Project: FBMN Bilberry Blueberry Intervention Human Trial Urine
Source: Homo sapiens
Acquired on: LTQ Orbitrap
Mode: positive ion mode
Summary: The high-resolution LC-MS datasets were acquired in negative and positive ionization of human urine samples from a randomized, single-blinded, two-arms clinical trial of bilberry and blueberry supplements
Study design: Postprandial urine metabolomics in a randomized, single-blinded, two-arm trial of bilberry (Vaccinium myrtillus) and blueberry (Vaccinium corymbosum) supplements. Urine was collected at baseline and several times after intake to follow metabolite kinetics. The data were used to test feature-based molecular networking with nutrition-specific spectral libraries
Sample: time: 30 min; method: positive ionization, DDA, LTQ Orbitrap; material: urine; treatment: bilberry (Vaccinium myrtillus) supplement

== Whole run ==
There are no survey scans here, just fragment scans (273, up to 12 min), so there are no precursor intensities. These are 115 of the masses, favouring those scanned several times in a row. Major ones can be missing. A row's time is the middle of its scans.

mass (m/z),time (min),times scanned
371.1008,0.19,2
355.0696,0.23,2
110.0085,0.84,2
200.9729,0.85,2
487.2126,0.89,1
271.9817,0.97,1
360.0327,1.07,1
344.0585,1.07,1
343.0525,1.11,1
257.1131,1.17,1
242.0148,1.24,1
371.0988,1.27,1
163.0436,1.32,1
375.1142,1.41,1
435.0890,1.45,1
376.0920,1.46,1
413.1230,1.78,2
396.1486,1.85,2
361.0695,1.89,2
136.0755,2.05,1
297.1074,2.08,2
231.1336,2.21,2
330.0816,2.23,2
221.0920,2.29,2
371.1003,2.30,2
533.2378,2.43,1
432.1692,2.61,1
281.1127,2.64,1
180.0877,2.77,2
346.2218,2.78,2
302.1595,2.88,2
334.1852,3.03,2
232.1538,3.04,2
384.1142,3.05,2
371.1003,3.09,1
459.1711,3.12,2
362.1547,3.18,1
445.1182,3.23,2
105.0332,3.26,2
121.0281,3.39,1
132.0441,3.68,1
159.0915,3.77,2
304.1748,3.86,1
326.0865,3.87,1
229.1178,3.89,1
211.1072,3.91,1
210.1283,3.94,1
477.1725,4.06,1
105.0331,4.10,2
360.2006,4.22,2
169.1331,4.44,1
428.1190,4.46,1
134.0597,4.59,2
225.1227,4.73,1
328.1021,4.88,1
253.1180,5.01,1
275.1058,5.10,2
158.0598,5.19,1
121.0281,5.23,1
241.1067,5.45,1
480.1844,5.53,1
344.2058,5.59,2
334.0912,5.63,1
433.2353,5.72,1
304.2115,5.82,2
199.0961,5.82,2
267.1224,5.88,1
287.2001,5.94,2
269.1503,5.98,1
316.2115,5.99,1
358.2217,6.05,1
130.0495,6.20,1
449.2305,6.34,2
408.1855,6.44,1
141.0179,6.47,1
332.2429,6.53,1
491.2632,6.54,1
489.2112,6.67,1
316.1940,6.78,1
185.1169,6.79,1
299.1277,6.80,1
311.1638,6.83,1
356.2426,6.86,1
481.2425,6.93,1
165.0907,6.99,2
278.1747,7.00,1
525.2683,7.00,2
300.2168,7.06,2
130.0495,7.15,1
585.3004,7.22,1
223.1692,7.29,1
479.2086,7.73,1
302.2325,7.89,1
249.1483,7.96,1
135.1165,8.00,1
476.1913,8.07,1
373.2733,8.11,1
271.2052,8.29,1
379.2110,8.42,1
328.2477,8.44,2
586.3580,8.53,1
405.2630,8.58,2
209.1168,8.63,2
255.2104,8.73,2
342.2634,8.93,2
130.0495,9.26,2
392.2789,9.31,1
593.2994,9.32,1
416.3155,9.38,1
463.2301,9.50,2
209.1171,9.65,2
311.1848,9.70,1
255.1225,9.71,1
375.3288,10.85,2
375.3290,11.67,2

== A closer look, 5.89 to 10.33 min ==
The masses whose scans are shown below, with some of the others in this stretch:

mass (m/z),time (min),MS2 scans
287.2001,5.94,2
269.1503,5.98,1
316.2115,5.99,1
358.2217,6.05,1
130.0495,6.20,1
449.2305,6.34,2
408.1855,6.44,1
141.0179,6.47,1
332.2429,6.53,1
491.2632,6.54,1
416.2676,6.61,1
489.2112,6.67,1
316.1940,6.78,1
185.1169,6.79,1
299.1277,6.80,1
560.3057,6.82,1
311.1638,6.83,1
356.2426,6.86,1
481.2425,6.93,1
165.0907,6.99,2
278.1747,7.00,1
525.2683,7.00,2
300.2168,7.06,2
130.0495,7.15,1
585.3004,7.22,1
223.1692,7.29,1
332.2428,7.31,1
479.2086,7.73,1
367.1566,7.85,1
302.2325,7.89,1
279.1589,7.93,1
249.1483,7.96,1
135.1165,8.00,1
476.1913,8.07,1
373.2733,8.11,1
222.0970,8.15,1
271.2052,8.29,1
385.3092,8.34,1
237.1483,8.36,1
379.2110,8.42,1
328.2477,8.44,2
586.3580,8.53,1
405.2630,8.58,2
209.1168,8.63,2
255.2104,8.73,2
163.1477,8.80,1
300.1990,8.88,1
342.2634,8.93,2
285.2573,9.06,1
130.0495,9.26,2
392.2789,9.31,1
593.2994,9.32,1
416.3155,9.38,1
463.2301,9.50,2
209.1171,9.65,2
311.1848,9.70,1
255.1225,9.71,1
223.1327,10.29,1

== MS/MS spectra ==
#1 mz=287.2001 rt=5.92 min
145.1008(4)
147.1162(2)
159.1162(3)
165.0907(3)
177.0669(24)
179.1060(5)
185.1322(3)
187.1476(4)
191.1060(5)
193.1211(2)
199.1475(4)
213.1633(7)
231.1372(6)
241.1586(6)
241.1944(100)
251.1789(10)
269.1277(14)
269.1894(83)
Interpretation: The ion is C19H27O2+. Estimated probability 1.00.
Peak formulas, by exact mass: 179.1060 C11H15O2+; 187.1476 C14H19+; 191.1060 C12H15O2+ (C7H12 lost); 213.1633 C16H21+ (C3H6O2 lost); 231.1372 C15H19O2+ (C4H8 lost); 241.1586 C17H21O+ (C2H6O lost); 241.1944 C18H25+ (CH2O2 lost); 251.1789 C19H23+ (2 H2O lost); 269.1894 C19H25O+ (H2O lost)

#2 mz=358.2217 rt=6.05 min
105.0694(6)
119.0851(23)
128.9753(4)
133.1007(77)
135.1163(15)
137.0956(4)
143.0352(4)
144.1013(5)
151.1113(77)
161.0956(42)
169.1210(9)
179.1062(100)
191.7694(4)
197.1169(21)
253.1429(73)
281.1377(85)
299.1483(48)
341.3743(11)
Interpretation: The ion is C18H32NO6+. Estimated probability 0.99.
Peak formulas, by exact mass: 105.0694 C8H9+; 119.0851 C9H11+; 133.1007 C10H13+; 135.1163 C10H15+; 137.0956 C9H13O+; 151.1113 C10H15O+; 161.0956 C11H13O+; 169.1210 C10H17O2+; 179.1062 C11H15O2+; 197.1169 C11H17O3+; 253.1429 C14H21O4+; 281.1377 C15H21O5+; 299.1483 C15H23O6+ (C3H9N lost)

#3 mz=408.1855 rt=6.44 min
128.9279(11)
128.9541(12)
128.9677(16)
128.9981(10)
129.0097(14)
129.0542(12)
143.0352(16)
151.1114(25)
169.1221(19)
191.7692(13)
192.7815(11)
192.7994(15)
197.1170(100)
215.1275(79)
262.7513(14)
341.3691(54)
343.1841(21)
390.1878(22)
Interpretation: Ion formula probably C17H30NO10+.

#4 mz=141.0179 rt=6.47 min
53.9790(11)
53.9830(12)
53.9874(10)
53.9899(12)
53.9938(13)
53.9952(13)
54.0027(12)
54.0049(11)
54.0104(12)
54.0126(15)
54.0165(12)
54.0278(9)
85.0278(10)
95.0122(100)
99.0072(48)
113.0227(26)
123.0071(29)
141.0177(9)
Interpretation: The ion is C6H5O4+. Estimated probability 0.99.
Peak formulas, by exact mass: 85.0278 C4H5O2+ (C2O2 lost); 95.0122 C5H3O2+ (CH2O2 lost); 99.0072 C4H3O3+ (C2H2O lost); 113.0227 C5H5O3+ (CO lost); 141.0177 C6H5O4+ precursor

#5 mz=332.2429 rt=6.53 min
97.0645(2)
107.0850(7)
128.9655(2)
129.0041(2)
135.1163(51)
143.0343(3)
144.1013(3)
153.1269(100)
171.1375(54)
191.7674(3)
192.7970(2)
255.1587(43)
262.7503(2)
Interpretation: The ion is C17H34NO5+. Estimated probability 0.97.
Peak formulas, by exact mass: 107.0850 C8H11+; 135.1163 C10H15+; 153.1269 C10H17O+; 171.1375 C10H19O2+; 255.1587 C14H23O4+

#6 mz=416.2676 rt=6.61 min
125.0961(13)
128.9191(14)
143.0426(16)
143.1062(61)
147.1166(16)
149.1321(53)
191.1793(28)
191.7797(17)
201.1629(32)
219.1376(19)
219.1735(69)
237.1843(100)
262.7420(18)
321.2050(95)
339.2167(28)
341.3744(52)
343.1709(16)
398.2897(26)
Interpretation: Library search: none. No formula scored well.

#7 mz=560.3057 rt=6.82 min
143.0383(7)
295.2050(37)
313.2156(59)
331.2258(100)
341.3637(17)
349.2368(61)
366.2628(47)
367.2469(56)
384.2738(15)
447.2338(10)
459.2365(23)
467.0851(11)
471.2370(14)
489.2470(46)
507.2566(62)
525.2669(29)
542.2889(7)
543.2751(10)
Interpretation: The ion is C27H46NO11+. Estimated probability 1.00.
Peak formulas, by exact mass: 295.2050 C21H27O+; 331.2258 C21H31O3+; 349.2368 C21H33O4+; 366.2628 C21H36NO4+; 367.2469 C21H35O5+; 384.2738 C21H38NO5+; 459.2365 C26H35O7+; 471.2370 C27H35O7+; 489.2470 C27H37O8+; 507.2566 C27H39O9+ (2 H2O + NH3 lost); 525.2669 C27H41O10+ (H2O + NH3 lost)

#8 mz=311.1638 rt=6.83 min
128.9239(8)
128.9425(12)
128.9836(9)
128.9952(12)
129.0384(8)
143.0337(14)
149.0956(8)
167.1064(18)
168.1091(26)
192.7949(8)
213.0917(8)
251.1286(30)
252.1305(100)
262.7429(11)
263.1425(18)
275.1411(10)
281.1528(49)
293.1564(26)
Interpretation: Ion formula probably C20H23O3+. Some main peaks are unassigned, so the spectrum may be mixed.

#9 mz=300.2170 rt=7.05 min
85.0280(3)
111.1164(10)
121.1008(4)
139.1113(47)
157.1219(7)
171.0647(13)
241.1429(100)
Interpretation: The ion is C16H30NO4+. Estimated probability 0.99.
Peak formulas, by exact mass: 111.1164 C8H15+; 121.1008 C9H13+; 139.1113 C9H15O+; 157.1219 C9H17O2+; 171.0647 C8H11O4+; 241.1429 C13H21O4+ (C3H9N lost)

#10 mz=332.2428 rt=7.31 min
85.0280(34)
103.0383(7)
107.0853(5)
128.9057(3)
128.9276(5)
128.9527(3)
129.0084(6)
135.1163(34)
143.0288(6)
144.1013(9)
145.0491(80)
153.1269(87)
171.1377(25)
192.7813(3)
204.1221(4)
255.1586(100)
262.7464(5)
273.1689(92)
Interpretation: The ion is C17H34NO5+. Estimated probability 0.92.
Peak formulas, by exact mass: 85.0280 C4H5O2+; 103.0383 C4H7O3+; 107.0853 C8H11+; 135.1163 C10H15+; 144.1013 C7H14NO2+; 145.0491 C6H9O4+; 153.1269 C10H17O+; 171.1377 C10H19O2+; 204.1221 C9H18NO4+; 255.1586 C14H23O4+; 273.1689 C14H25O5+ (C3H9N lost)

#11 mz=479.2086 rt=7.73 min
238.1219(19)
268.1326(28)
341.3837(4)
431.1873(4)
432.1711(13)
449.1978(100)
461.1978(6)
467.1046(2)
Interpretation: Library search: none. Ranked ion formulas (unconfirmed): C28H32ClN2O3+, score 0.15; C24H32N4NaO3S+, score 0.13. Losses from the precursor: CH2O to 449.1978.

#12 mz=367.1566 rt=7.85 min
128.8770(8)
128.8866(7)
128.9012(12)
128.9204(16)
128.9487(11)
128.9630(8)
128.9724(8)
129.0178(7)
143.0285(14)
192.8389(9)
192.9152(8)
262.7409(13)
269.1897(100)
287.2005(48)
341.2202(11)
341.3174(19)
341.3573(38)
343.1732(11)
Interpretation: Ion formula probably C19H27O5S+. Estimated probability 0.59.
Peak formulas, by exact mass: 128.9630 C4HO3S+; 129.0178 C5H5O4+; 269.1897 C19H25O+ (H2O4S lost); 287.2005 C19H27O2+ (SO3 lost)

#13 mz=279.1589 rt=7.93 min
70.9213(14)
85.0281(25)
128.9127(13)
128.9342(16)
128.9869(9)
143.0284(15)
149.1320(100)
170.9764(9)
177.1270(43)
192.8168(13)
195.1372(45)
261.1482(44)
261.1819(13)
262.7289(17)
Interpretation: The ion is C16H23O4+. Estimated probability 0.98.
Chance of each structure for C16H22O4 [M+H]+: 0.14 7-oxobrefeldin A, CC1CCCC=CC2CC(=O)CC2C(O)C=CC(=O)O1; 0.13 C=C(C)C1C(C)C2CC(C(=O)OC3COC(=O)C3)C1C2; 0.73 something else
Peak formulas, by exact mass: 85.0281 C4H5O2+; 149.1320 C11H17+; 177.1270 C12H17O+; 195.1372 C12H19O2+ (C4H4O2 lost); 261.1482 C16H21O3+ (H2O lost)

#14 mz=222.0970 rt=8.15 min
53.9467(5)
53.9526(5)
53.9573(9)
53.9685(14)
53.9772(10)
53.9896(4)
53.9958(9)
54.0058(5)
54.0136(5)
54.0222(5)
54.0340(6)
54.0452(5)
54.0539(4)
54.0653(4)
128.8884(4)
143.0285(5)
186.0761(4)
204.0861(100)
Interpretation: C8H16NO6+; most likely C8H15NO6 as [M+H]+. No structure assigned. Estimated probability 0.78.
Peak formulas, by exact mass: 54.0340 C3H4N+; 186.0761 C8H12NO4+ (2 H2O lost); 204.0861 C8H14NO5+ (H2O lost)

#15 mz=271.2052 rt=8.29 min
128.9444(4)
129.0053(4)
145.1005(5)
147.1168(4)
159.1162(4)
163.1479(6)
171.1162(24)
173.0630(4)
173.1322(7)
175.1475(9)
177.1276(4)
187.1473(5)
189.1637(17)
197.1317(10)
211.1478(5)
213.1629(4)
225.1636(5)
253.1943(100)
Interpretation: The ion is C19H27O+. Estimated probability 1.00.
Peak formulas, by exact mass: 145.1005 C11H13+; 147.1168 C11H15+; 163.1479 C12H19+; 171.1162 C13H15+; 173.1322 C13H17+ (C6H10O lost); 175.1475 C13H19+ (C6H8O lost); 187.1473 C14H19+ (C5H8O lost); 189.1637 C14H21+ (C5H6O lost); 197.1317 C15H17+ (C4H10O lost); 211.1478 C16H19+ (C3H8O lost); 225.1636 C17H21+ (C2H6O lost); 253.1943 C19H25+ (H2O lost)

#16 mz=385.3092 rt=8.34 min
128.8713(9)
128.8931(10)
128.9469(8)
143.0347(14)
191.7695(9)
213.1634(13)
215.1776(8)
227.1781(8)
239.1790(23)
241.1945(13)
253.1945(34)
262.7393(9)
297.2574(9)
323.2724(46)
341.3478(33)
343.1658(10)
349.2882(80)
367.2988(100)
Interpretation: Ion formula probably C26H41O2+. Estimated probability 0.84.
Peak formulas, by exact mass: 213.1634 C16H21+; 227.1781 C17H23+; 239.1790 C18H23+; 241.1945 C18H25+; 253.1945 C19H25+; 297.2574 C22H33+ (C4H8O2 lost); 323.2724 C24H35+ (C2H6O2 lost); 349.2882 C26H37+ (2 H2O lost); 367.2988 C26H39O+ (H2O lost)

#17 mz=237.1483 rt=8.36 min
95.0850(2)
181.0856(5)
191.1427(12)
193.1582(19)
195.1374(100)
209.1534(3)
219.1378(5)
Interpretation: The ion is C14H21O3+. Estimated probability 0.99.
Peak formulas, by exact mass: 181.0856 C10H13O3+ (C4H8 lost); 191.1427 C13H19O+ (CH2O2 lost); 193.1582 C13H21O+ (CO2 lost); 195.1374 C12H19O2+ (C2H2O lost); 219.1378 C14H19O2+ (H2O lost)

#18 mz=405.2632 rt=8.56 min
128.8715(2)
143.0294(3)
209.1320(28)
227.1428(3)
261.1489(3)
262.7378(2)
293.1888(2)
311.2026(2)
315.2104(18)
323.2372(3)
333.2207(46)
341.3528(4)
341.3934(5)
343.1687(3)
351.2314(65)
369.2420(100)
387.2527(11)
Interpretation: C24H37O5+; most likely C24H36O5 as [M+H]+. No structure assigned. Estimated probability 0.87. Likely class: Steroids and steroid derivatives.
Chance of each structure for C24H36O5 [M+H]+: 0.12 12alpha-hydroxy-3,7-diketocholanic acid, CC(CCC(=O)O)C1CCC2C3C(=O)CC4CC(=O)CCC4(C)C3CC(O)C12C; 0.06 3alpha,12alpha-Dihydroxy-6-oxo-5beta-chol-7-en-24-oic Acid, CC(CCC(=O)O)C1CCC2C3=CC(=O)C4CC(O)CCC4(C)C3CC(O)C21C; 0.82 something else
Peak formulas, by exact mass: 209.1320 C16H17+; 315.2104 C24H27+; 333.2207 C24H29O+; 351.2314 C24H31O2+ (3 H2O lost); 369.2420 C24H33O3+ (2 H2O lost); 387.2527 C24H35O4+ (H2O lost)

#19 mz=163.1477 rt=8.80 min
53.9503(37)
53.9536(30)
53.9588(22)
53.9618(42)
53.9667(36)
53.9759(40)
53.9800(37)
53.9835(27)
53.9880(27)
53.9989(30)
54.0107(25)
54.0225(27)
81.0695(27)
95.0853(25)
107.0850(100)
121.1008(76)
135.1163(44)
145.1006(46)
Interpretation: Ion formula probably C12H19+. Some main peaks are unassigned, so the spectrum may be mixed.

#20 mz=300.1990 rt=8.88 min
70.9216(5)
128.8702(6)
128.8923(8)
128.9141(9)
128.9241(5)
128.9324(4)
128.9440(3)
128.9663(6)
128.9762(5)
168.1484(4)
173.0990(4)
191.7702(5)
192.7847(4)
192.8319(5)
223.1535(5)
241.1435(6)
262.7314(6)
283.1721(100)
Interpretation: Ion formula probably C16H30NO2S+. Estimated probability 0.58.
Peak formulas, by exact mass: 173.0990 C9H17OS+; 283.1721 C16H27O2S+ (NH3 lost)

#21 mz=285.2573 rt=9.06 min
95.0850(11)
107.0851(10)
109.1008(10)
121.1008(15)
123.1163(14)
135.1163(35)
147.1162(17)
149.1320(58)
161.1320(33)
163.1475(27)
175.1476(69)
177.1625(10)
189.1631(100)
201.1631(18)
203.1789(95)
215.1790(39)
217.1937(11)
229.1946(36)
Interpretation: The ion is C21H33+. Estimated probability 1.00.
Peak formulas, by exact mass: 95.0850 C7H11+; 107.0851 C8H11+; 109.1008 C8H13+; 121.1008 C9H13+; 123.1163 C9H15+; 135.1163 C10H15+; 147.1162 C11H15+; 149.1320 C11H17+; 161.1320 C12H17+; 163.1475 C12H19+; 175.1476 C13H19+; 177.1625 C13H21+; 189.1631 C14H21+ (C7H12 lost); 201.1631 C15H21+ (C6H12 lost); 203.1789 C15H23+ (C6H10 lost); 215.1790 C16H23+ (C5H10 lost); 217.1937 C16H25+ (C5H8 lost); 229.1946 C17H25+ (C4H8 lost)

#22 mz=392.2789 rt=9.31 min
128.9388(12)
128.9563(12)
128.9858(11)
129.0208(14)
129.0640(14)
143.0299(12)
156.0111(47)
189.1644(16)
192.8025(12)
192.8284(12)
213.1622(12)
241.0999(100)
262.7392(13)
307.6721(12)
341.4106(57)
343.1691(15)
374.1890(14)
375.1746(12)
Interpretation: Ion formula probably C23H38NO4+. Some main peaks are unassigned, so the spectrum may be mixed.

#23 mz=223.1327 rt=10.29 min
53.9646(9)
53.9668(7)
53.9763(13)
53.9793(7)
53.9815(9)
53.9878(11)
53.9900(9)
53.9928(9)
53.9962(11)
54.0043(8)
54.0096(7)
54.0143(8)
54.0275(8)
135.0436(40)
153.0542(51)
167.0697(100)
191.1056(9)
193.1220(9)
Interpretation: The ion is C13H19O3+. Estimated probability 0.99.
Peak formulas, by exact mass: 135.0436 C8H7O2+ (C5H12O lost); 153.0542 C8H9O3+ (C5H10 lost); 167.0697 C9H11O3+ (C4H8 lost); 191.1056 C12H15O2+ (CH4O lost); 193.1220 C12H17O2+ (CH2O lost)

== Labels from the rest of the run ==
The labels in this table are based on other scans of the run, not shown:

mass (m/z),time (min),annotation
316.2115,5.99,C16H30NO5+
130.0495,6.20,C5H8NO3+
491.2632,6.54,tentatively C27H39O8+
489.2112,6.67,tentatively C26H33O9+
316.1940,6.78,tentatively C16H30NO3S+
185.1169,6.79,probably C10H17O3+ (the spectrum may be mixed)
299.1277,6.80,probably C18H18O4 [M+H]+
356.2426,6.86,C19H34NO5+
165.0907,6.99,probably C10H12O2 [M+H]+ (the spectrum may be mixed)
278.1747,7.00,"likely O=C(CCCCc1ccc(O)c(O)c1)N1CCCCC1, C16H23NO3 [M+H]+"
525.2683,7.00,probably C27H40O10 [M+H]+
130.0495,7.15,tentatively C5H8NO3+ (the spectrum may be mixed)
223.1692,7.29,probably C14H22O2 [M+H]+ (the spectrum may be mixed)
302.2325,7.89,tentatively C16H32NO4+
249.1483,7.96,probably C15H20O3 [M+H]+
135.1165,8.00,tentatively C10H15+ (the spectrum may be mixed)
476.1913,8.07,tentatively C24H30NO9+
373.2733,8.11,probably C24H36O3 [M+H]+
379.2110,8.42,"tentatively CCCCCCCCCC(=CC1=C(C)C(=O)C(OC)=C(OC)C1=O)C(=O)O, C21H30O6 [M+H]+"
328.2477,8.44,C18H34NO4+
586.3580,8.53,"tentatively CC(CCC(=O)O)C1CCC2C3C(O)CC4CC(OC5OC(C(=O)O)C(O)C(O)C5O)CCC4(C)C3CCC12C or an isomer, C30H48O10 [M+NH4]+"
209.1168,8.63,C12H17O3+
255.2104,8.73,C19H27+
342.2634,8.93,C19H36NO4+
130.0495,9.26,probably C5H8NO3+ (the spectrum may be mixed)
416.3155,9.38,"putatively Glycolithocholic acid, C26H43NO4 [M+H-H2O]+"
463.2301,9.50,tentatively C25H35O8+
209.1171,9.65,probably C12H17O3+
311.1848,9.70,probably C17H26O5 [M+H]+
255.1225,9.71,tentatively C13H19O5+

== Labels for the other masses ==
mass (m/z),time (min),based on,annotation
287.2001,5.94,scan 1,C19H27O2+
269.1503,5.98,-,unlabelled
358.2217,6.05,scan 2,C18H32NO6+
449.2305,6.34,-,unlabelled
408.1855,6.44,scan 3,tentatively C17H30NO10+
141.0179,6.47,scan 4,C6H5O4+
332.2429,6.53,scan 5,C17H34NO5+
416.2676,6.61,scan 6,unlabelled
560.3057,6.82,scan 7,C27H46NO11+
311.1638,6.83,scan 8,tentatively C20H23O3+ (the spectrum may be mixed)
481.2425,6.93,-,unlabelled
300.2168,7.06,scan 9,C16H30NO4+
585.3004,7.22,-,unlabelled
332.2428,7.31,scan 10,C17H34NO5+
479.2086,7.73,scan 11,unlabelled
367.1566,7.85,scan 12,tentatively C19H27O5S+
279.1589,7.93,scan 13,C16H23O4+
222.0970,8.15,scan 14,probably C8H15NO6 [M+H]+
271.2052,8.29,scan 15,C19H27O+
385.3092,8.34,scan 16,tentatively C26H41O2+
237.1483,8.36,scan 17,C14H21O3+
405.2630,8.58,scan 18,probably C24H36O5 [M+H]+
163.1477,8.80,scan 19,tentatively C12H19+ (the spectrum may be mixed)
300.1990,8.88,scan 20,tentatively C16H30NO2S+
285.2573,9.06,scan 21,C21H33+
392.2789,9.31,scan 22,tentatively C23H38NO4+ (the spectrum may be mixed)
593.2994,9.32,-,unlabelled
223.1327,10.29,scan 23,C13H19O3+